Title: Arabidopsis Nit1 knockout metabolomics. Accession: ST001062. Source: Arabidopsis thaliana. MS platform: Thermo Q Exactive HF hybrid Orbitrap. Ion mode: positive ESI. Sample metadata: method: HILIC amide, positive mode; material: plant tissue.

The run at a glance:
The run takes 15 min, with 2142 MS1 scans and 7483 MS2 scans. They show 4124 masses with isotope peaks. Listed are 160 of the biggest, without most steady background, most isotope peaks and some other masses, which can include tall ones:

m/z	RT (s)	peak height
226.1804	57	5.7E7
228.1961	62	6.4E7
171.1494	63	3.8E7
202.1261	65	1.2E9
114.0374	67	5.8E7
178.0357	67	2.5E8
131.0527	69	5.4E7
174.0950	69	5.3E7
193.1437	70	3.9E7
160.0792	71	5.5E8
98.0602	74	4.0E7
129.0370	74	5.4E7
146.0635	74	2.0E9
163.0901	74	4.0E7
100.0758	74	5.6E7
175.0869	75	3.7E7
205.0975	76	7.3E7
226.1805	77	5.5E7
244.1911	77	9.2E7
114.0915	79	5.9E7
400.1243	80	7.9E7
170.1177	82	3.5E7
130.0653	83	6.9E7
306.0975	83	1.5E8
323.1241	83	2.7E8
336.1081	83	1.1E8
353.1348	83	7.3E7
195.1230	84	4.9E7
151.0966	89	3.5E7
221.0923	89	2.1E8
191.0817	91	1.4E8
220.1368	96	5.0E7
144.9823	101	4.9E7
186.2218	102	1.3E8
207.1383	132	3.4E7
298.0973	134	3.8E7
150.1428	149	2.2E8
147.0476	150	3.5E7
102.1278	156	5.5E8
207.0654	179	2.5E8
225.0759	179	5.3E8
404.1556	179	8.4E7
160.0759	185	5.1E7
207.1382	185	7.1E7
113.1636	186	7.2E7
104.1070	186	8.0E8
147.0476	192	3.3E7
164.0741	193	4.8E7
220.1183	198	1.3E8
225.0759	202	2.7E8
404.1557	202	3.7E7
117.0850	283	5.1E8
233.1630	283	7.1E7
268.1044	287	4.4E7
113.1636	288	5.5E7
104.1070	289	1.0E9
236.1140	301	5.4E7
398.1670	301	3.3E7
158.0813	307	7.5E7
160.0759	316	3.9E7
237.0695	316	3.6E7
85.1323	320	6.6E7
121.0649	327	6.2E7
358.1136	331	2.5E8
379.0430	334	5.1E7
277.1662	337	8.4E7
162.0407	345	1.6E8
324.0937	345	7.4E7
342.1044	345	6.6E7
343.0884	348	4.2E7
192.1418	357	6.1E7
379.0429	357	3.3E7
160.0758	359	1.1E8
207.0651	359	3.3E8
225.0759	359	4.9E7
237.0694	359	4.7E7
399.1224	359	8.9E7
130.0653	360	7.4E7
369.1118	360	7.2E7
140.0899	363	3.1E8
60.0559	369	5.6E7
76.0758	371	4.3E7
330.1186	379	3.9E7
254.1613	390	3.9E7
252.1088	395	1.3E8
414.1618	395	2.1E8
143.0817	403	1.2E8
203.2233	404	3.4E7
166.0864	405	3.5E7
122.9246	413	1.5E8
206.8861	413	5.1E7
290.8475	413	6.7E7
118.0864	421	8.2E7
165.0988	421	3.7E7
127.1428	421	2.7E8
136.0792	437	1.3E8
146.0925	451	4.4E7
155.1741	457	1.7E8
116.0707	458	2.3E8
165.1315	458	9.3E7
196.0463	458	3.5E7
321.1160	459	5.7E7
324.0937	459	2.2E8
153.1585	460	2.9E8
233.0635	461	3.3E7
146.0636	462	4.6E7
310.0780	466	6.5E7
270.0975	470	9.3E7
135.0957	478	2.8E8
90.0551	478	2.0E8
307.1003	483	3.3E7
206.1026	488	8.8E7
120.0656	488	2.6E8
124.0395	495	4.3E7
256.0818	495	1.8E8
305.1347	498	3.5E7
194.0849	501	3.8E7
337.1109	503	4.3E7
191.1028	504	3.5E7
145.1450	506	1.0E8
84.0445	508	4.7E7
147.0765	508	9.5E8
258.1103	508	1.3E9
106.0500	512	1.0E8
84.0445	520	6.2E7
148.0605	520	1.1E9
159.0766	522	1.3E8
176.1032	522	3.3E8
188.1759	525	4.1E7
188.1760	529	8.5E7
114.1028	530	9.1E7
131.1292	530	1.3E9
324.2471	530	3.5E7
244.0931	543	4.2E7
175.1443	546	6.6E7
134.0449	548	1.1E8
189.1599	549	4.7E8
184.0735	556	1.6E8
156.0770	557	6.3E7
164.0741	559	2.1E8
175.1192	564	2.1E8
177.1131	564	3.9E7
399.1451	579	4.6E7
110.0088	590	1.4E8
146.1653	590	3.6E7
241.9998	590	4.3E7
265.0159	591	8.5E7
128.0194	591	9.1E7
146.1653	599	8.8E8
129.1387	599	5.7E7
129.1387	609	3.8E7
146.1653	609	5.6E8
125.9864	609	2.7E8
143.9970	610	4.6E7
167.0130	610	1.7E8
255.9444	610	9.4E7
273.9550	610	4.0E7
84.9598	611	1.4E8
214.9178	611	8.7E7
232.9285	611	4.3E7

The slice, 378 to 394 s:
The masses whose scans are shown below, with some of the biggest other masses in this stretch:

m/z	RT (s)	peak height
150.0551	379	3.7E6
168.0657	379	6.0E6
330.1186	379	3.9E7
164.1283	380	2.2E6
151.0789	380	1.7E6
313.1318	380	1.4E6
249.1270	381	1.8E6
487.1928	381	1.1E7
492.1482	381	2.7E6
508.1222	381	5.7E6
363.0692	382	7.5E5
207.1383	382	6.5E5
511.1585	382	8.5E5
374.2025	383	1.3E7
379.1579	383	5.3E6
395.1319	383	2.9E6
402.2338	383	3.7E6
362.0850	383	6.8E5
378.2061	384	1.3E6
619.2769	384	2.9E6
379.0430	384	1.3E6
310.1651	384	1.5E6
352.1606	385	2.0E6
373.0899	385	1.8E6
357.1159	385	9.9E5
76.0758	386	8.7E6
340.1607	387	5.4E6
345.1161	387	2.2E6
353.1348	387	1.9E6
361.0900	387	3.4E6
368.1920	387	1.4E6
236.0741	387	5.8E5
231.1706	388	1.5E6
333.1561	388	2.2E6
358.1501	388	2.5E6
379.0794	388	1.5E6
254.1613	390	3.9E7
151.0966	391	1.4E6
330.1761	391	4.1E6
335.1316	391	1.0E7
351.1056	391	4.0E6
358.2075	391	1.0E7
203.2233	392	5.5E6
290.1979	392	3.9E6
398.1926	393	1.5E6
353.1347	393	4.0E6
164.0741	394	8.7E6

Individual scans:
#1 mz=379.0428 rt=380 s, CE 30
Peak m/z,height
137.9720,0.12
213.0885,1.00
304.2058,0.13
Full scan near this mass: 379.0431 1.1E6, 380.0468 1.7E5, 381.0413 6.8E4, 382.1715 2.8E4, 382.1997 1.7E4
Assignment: Composition C15H16KO9+; not identified further. This ion alone may not settle the call.

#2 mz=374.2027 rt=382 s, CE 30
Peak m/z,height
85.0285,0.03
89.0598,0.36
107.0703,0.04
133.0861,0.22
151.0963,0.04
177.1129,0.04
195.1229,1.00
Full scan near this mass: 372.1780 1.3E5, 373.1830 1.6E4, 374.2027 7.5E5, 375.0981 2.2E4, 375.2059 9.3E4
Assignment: [M+NH4]+ of C14H28O10; a weak lead is OCCOCCOCCOCCOC1OC(CO)C(O)C(O)C1O or something close to it. (p = 0.69).
Peak assignments: m/z 195.1229 C8H19O5+ loss of C6H13NO5 | m/z 177.1129 C8H17O4+ loss of C6H15NO6 | m/z 133.0861 C6H13O3+ | m/z 107.0703 C4H11O3+ | m/z 89.0598 C4H9O2+

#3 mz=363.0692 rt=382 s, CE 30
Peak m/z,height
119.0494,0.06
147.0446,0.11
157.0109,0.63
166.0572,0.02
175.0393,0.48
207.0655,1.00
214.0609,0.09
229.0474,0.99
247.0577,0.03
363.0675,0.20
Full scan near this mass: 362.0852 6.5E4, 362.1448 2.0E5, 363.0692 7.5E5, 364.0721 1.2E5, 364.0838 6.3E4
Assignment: [M+Na]+ of C15H16O9; best candidate, uncertain: Sinapoyl malate, COc1cc(C=CC(=O)OC(CC(=O)O)C(=O)O)cc(OC)c1O. (p = 0.68). Likely class: Cinnamic acids and derivatives.
Peak assignments: m/z 363.0675 C15H16NaO9+ (precursor) | m/z 229.0474 C11H10NaO4+ loss of C4H6O5 | m/z 207.0655 C11H11O4+ loss of C4H5NaO5 | m/z 175.0393 C10H7O3+ loss of C5H9NaO6 | m/z 157.0109 C4H6NaO5+ | m/z 147.0446 C9H7O2+ | m/z 119.0494 C8H7O+
Candidates for C15H16O9 [M+Na]+, with the chance of each: Sinapoyl malate, COc1cc(C=CC(=O)OC(CC(=O)O)C(=O)O)cc(OC)c1O 0.68 | other 0.32

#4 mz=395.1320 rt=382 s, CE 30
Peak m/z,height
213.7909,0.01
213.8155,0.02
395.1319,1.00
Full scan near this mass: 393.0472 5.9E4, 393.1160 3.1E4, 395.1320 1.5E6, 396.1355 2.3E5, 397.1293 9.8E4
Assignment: Appears at about the same time as scan 2, and together they fit one molecule, C14H28O10, as [M+NH4]+ there and [M+K]+ here. So this ion is probably C14H28KO10+.

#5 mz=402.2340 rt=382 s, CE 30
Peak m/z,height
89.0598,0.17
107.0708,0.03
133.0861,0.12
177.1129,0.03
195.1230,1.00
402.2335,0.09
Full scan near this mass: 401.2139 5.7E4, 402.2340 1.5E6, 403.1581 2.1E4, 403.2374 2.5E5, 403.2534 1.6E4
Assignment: Formula candidates: C16H36NO10+, score 0.88. Top candidate: [M+NH4]+ of C16H32O10. If C16H36NO10+: assigned product ions: 195.1230 C8H19O5+, 133.0861 C6H13O3+, 89.0598 C4H9O2+.

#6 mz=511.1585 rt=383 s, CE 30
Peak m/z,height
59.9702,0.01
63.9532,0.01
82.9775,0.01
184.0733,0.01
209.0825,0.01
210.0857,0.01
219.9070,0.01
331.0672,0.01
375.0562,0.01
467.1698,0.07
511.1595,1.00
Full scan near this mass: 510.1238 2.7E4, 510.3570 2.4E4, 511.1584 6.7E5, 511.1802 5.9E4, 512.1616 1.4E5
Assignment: Composition C22H32KO11+; not identified further. This ion alone may not settle the call.

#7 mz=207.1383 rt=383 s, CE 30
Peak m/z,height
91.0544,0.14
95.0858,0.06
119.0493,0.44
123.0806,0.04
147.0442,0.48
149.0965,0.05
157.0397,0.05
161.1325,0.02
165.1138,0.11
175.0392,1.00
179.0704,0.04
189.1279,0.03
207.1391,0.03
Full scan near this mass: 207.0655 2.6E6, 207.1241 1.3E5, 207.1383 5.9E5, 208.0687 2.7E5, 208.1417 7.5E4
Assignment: Composition C13H19O2+; not identified further. A better scan would help confirm this. Some main peaks are unassigned, so the spectrum may be mixed. The spectrum may be mixed.

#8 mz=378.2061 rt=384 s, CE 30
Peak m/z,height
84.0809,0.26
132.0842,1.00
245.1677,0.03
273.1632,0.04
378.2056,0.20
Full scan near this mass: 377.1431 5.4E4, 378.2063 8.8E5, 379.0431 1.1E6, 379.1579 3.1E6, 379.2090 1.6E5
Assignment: C16H32N3O5S+; most likely C16H31N3O5S as [M+H]+. No structure assigned. (p = 0.93).
Peak assignments: m/z 378.2056 C16H32N3O5S+ (precursor) | m/z 132.0842 C6H14NS+ | m/z 84.0809 C5H10N+

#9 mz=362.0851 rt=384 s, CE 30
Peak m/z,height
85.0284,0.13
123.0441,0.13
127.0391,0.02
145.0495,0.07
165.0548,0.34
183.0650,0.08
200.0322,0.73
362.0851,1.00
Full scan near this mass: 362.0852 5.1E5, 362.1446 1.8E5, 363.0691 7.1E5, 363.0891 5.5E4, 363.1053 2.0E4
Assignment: Mass differences fit C6H10O5 to 200.0322. Formula candidates: C10H21NO11P+, score 0.59; C15H17NNaO8+, score 0.34. If C10H21NO11P+: fragment formulas: 200.0322 C4H11NO6P+, 183.0650 C9H11O4+, 165.0548 C9H9O3+, 145.0495 C6H9O4+, 123.0441 C7H7O2+, 85.0284 C4H5O2+.

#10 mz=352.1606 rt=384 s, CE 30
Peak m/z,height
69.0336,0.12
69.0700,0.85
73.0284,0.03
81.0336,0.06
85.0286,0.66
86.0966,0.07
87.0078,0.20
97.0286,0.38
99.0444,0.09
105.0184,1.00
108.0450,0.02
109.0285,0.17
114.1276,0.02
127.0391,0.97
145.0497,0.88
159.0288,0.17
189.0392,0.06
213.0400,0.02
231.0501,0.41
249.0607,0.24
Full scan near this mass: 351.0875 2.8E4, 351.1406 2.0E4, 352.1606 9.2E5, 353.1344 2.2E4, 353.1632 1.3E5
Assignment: C14H26NO9+; most likely C14H22O9 as [M+NH4]+. No structure assigned. (p = 0.99).
Peak assignments: m/z 249.0607 C9H13O8+ loss of C5H13NO | m/z 189.0392 C7H9O6+ loss of C7H17NO3 | m/z 159.0288 C6H7O5+ loss of C8H19NO4 | m/z 145.0497 C6H9O4+ | m/z 127.0391 C6H7O3+ | m/z 109.0285 C6H5O2+ | m/z 105.0184 C3H5O4+ | m/z 99.0444 C5H7O2+ | m/z 97.0286 C5H5O2+ | m/z 87.0078 C3H3O3+ | m/z 85.0286 C4H5O2+ | m/z 81.0336 C5H5O+ | m/z 69.0700 C5H9+ | m/z 69.0336 C4H5O+
Candidates for C14H22O9 [M+NH4]+, with the chance of each: CC(C)=CCOC1OC(COC(=O)CC(=O)O)C(O)C(O)C1O (in silico) 0.10 | C=CC(C)(C)OC1OC(COC(=O)CC(=O)O)C(O)C(O)C1O (in silico) 0.04 | other 0.86

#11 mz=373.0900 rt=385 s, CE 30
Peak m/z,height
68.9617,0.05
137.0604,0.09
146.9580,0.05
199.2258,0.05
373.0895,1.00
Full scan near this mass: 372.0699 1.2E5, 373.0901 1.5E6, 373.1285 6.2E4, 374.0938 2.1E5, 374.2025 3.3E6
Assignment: Comes out with scan 10, and the two masses fit one molecule, C14H22O9, as [M+NH4]+ there and [M+K]+ here. That would make the ion C14H22KO9+.

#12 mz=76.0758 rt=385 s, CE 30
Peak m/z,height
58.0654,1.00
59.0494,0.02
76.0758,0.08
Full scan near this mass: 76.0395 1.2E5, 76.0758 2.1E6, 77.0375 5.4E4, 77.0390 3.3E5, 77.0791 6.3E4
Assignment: [M+H]+ of C3H9NO, probably 1-Amino-2-propanol, CC(O)CN. (p = 0.73).
Peak assignments: m/z 76.0758 C3H10NO+ (precursor) | m/z 58.0654 C3H8N+ loss of H2O
Candidates for C3H9NO [M+H]+, with the chance of each: 1-Amino-2-propanol, CC(O)CN 0.73 | 3-Amino-1-propanol, NCCCO 0.08 | Alaninol, CC(N)CO 0.06 | other 0.13

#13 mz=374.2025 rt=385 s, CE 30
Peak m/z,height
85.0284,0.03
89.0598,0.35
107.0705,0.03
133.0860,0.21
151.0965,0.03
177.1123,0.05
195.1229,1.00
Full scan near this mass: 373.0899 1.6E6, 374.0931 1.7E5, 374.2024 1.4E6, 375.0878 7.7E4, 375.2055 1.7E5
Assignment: [M+NH4]+ of C14H28O10; a weak lead is OCCOCCOCCOCCOC1OC(CO)C(O)C(O)C1O or something close to it. (p = 0.69). Likely class: Organooxygen compounds.
Peak assignments: m/z 195.1229 C8H19O5+ loss of C6H13NO5 | m/z 177.1123 C8H17O4+ loss of C6H15NO6 | m/z 133.0860 C6H13O3+ | m/z 89.0598 C4H9O2+

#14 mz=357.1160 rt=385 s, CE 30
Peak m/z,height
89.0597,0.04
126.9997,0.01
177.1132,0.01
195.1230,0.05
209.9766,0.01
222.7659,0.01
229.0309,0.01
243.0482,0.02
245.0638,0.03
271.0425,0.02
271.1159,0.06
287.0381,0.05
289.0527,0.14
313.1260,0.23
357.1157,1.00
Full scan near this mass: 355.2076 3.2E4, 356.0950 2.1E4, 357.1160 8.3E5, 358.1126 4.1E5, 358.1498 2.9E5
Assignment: Comes out with scan 10, and the two masses fit one molecule, C14H22O9, as [M+NH4]+ there and [M+Na]+ here. So this ion is probably C14H22NaO9+.
Peak assignments: m/z 357.1157 C14H22NaO9+ (precursor) | m/z 313.1260 C13H22NaO7+ loss of CO2 | m/z 289.0527 C9H14NaO9+ loss of C5H8 | m/z 287.0381 C9H12NaO9+ loss of C5H10 | m/z 271.1159 C11H20NaO6+ loss of C3H2O3 | m/z 271.0425 C9H12NaO8+ loss of C5H10O | m/z 245.0638 C8H14NaO7+ loss of C6H8O2 | m/z 243.0482 C8H12NaO7+ loss of C6H10O2 | m/z 195.1230 C8H19O5+ loss of C6H3NaO4 | m/z 177.1132 C8H17O4+ loss of C6H5NaO5 | m/z 126.9997 C3H4NaO4+ | m/z 89.0597 C4H9O2+
Candidates for C14H22O9 [M+Na]+, with the chance of each: C=CC(C)(C)OC1OC(COC(=O)CC(=O)O)C(O)C(O)C1O (in silico) 0.07 | CC(C)=CCOC1OC(COC(=O)CC(=O)O)C(O)C(O)C1O (in silico) 0.05 | other 0.88

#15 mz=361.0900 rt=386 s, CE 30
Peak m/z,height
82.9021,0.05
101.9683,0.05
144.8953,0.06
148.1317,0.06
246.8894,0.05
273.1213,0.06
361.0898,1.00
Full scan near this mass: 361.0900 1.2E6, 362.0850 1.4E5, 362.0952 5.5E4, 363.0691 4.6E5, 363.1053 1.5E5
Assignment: Composition C13H22KO9+; not identified further. This ion alone may not settle the call.

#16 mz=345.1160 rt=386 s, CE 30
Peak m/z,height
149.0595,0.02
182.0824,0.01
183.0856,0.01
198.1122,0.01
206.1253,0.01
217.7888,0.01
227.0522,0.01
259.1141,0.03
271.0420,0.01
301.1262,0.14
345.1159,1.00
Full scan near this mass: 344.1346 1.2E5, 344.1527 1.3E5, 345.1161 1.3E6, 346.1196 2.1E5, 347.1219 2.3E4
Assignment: Appears at about the same time as scan 15, and the two masses fit one molecule, C13H22O9, as [M+K]+ there and [M+Na]+ here. That would make the ion C13H22NaO9+.
Peak assignments: m/z 345.1159 C13H22NaO9+ (precursor) | m/z 301.1262 C12H22NaO7+ loss of CO2 | m/z 271.0420 C9H12NaO8+ loss of C4H10O | m/z 227.0522 C8H12NaO6+ loss of C5H10O3 | m/z 183.0856 C6H15O6+ loss of C7H7NaO3 | m/z 149.0595 C9H9O2+
Candidates for C13H22O9 [M+Na]+, with the chance of each: CCCCOC1OC(COC(=O)CC(=O)O)C(O)C(O)C1O (in silico) 0.16 | CC(C)COC1OC(COC(=O)CC(=O)O)C(O)C(O)C1O (in silico) 0.04 | CCC(C)OC1OC(COC(=O)CC(=O)O)C(O)C(O)C1O (in silico) 0.03 | other 0.77

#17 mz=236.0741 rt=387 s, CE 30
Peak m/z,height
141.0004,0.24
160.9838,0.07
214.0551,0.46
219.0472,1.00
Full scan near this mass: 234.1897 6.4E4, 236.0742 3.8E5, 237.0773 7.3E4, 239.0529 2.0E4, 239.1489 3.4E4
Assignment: Ion formula probably C12H14NO2S+. (p = 0.62).
Peak assignments: m/z 219.0472 C12H11O2S+ loss of NH3 | m/z 141.0004 C6H5O2S+ loss of C6H9N

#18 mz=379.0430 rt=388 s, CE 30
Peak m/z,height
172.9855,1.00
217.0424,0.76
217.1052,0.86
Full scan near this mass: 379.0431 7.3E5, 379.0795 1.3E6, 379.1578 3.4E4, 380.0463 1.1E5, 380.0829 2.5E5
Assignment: [M+K]+ of C15H16O9; best candidate, uncertain: Sinapoyl malate, COc1cc(C=CC(=O)OC(CC(=O)O)C(=O)O)cc(OC)c1O. This ion alone may not settle the call. (p = 0.52) The spectrum may be mixed.
Peak assignments: m/z 172.9855 C4H6KO5+

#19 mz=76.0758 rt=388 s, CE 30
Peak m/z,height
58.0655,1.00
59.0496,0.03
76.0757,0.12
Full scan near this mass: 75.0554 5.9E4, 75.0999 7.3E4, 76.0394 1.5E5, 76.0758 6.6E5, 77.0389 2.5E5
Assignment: [M+H]+ of C3H9NO; best candidate, uncertain: 1-Amino-2-propanol, CC(O)CN. (p = 0.52).
Peak assignments: m/z 76.0757 C3H10NO+ (precursor) | m/z 58.0655 C3H8N+ loss of H2O
Candidates for C3H9NO [M+H]+, with the chance of each: 1-Amino-2-propanol, CC(O)CN 0.52 | 3-Amino-1-propanol, NCCCO 0.10 | Alaninol, CC(N)CO 0.05 | other 0.33

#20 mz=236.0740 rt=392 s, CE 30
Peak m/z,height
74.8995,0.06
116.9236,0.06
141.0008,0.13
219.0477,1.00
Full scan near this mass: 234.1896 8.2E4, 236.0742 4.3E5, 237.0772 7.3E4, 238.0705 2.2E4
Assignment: Ion formula probably C12H14NO2S+. (p = 0.83).
Peak assignments: m/z 219.0477 C12H11O2S+ loss of NH3 | m/z 141.0008 C6H5O2S+ loss of C6H9N

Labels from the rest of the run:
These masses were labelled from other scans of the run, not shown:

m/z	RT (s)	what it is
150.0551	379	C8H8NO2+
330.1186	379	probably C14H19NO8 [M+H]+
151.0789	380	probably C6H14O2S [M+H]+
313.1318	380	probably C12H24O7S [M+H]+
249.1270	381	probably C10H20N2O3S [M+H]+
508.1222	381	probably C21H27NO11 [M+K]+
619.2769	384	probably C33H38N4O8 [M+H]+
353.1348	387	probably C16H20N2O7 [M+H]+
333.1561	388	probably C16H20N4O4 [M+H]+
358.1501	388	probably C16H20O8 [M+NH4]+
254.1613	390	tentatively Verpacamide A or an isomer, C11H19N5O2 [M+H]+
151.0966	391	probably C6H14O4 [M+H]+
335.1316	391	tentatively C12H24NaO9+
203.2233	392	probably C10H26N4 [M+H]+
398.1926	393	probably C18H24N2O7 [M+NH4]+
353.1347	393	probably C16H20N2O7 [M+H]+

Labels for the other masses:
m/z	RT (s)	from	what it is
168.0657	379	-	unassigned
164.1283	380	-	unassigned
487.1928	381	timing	probably [M+NH4]+ of the molecule that gives 508.1222 (C21H27NO11)
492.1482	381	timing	probably [M+Na]+ of the molecule that gives 508.1222 (C21H27NO11)
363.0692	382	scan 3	tentatively Sinapoyl malate, C15H16O9 [M+Na]+
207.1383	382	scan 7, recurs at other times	probably C13H19O2+ (the spectrum may be mixed) (perhaps background, or a peak's tail)
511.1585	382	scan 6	probably C22H32KO11+
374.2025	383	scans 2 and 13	tentatively OCCOCCOCCOCCOC1OC(CO)C(O)C(O)C1O or an isomer, C14H28O10 [M+NH4]+, usually a lab contaminant
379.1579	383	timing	probably [M+Na]+ of the molecule that gives 374.2025 (tentatively OCCOCCOCCOCCOC1OC(CO)C(O)C(O)C1O or an isomer), usually a lab contaminant
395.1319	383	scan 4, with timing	probably [M+K]+ of the molecule that gives 374.2025 (tentatively OCCOCCOCCOCCOC1OC(CO)C(O)C(O)C1O or an isomer), usually a lab contaminant
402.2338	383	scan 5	unassigned
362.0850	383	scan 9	unassigned
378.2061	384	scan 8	probably C16H31N3O5S [M+H]+
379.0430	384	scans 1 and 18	tentatively Sinapoyl malate, C15H16O9 [M+K]+ (the spectrum may be mixed)
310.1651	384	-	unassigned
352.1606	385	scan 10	probably C14H22O9 [M+NH4]+
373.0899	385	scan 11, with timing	probably [M+K]+ of the molecule that gives 352.1606 (C14H22O9)
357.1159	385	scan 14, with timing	probably [M+Na]+ of the molecule that gives 352.1606 (C14H22O9)
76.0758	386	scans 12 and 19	likely 1-Amino-2-propanol, C3H9NO [M+H]+
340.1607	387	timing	probably [M+NH4]+ of the molecule that gives 345.1161 (C13H22O9)
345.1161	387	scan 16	probably C13H22O9 [M+Na]+
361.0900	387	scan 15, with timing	probably [M+K]+ of the molecule that gives 345.1161 (C13H22O9)
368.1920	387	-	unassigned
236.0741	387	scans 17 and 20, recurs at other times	tentatively C12H14NO2S+ (perhaps background, or a peak's tail)
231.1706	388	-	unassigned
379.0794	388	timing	probably [M+K]+ of the molecule that gives 358.1501 (C16H20O8)
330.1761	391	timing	probably [M+NH4]+ of the molecule that gives 335.1316 (tentatively C12H24O9)
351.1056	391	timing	probably [M+K]+ of the molecule that gives 335.1316 (tentatively C12H24O9)
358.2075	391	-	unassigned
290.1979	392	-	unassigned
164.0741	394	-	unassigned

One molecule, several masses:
- At 381 s, 3 masses probably come from one molecule, C21H27NO11: 508.1222 [M+K]+, 492.1482 [M+Na]+ and 487.1928 [M+NH4]+.
- At 383 s, 3 masses probably come from one molecule, tentatively OCCOCCOCCOCCOC1OC(CO)C(O)C(O)C1O or an isomer (C14H28O10), usually a lab contaminant: 374.2025 [M+NH4]+, 379.1579 [M+Na]+ and 395.1319 [M+K]+.
- At 385 s, 3 masses probably come from one molecule, C14H22O9: 352.1606 [M+NH4]+, 357.1159 [M+Na]+ and 373.0899 [M+K]+.
- At 387 s, 3 masses probably come from one molecule, C13H22O9: 345.1161 [M+Na]+, 340.1607 [M+NH4]+ and 361.0900 [M+K]+.
- At 388 s, 2 masses probably come from one molecule, C16H20O8: 358.1501 [M+NH4]+ and 379.0794 [M+K]+.
- At 391 s, 3 masses probably come from one molecule, C12H24O9: 335.1316 [M+Na]+, 330.1761 [M+NH4]+ and 351.1056 [M+K]+.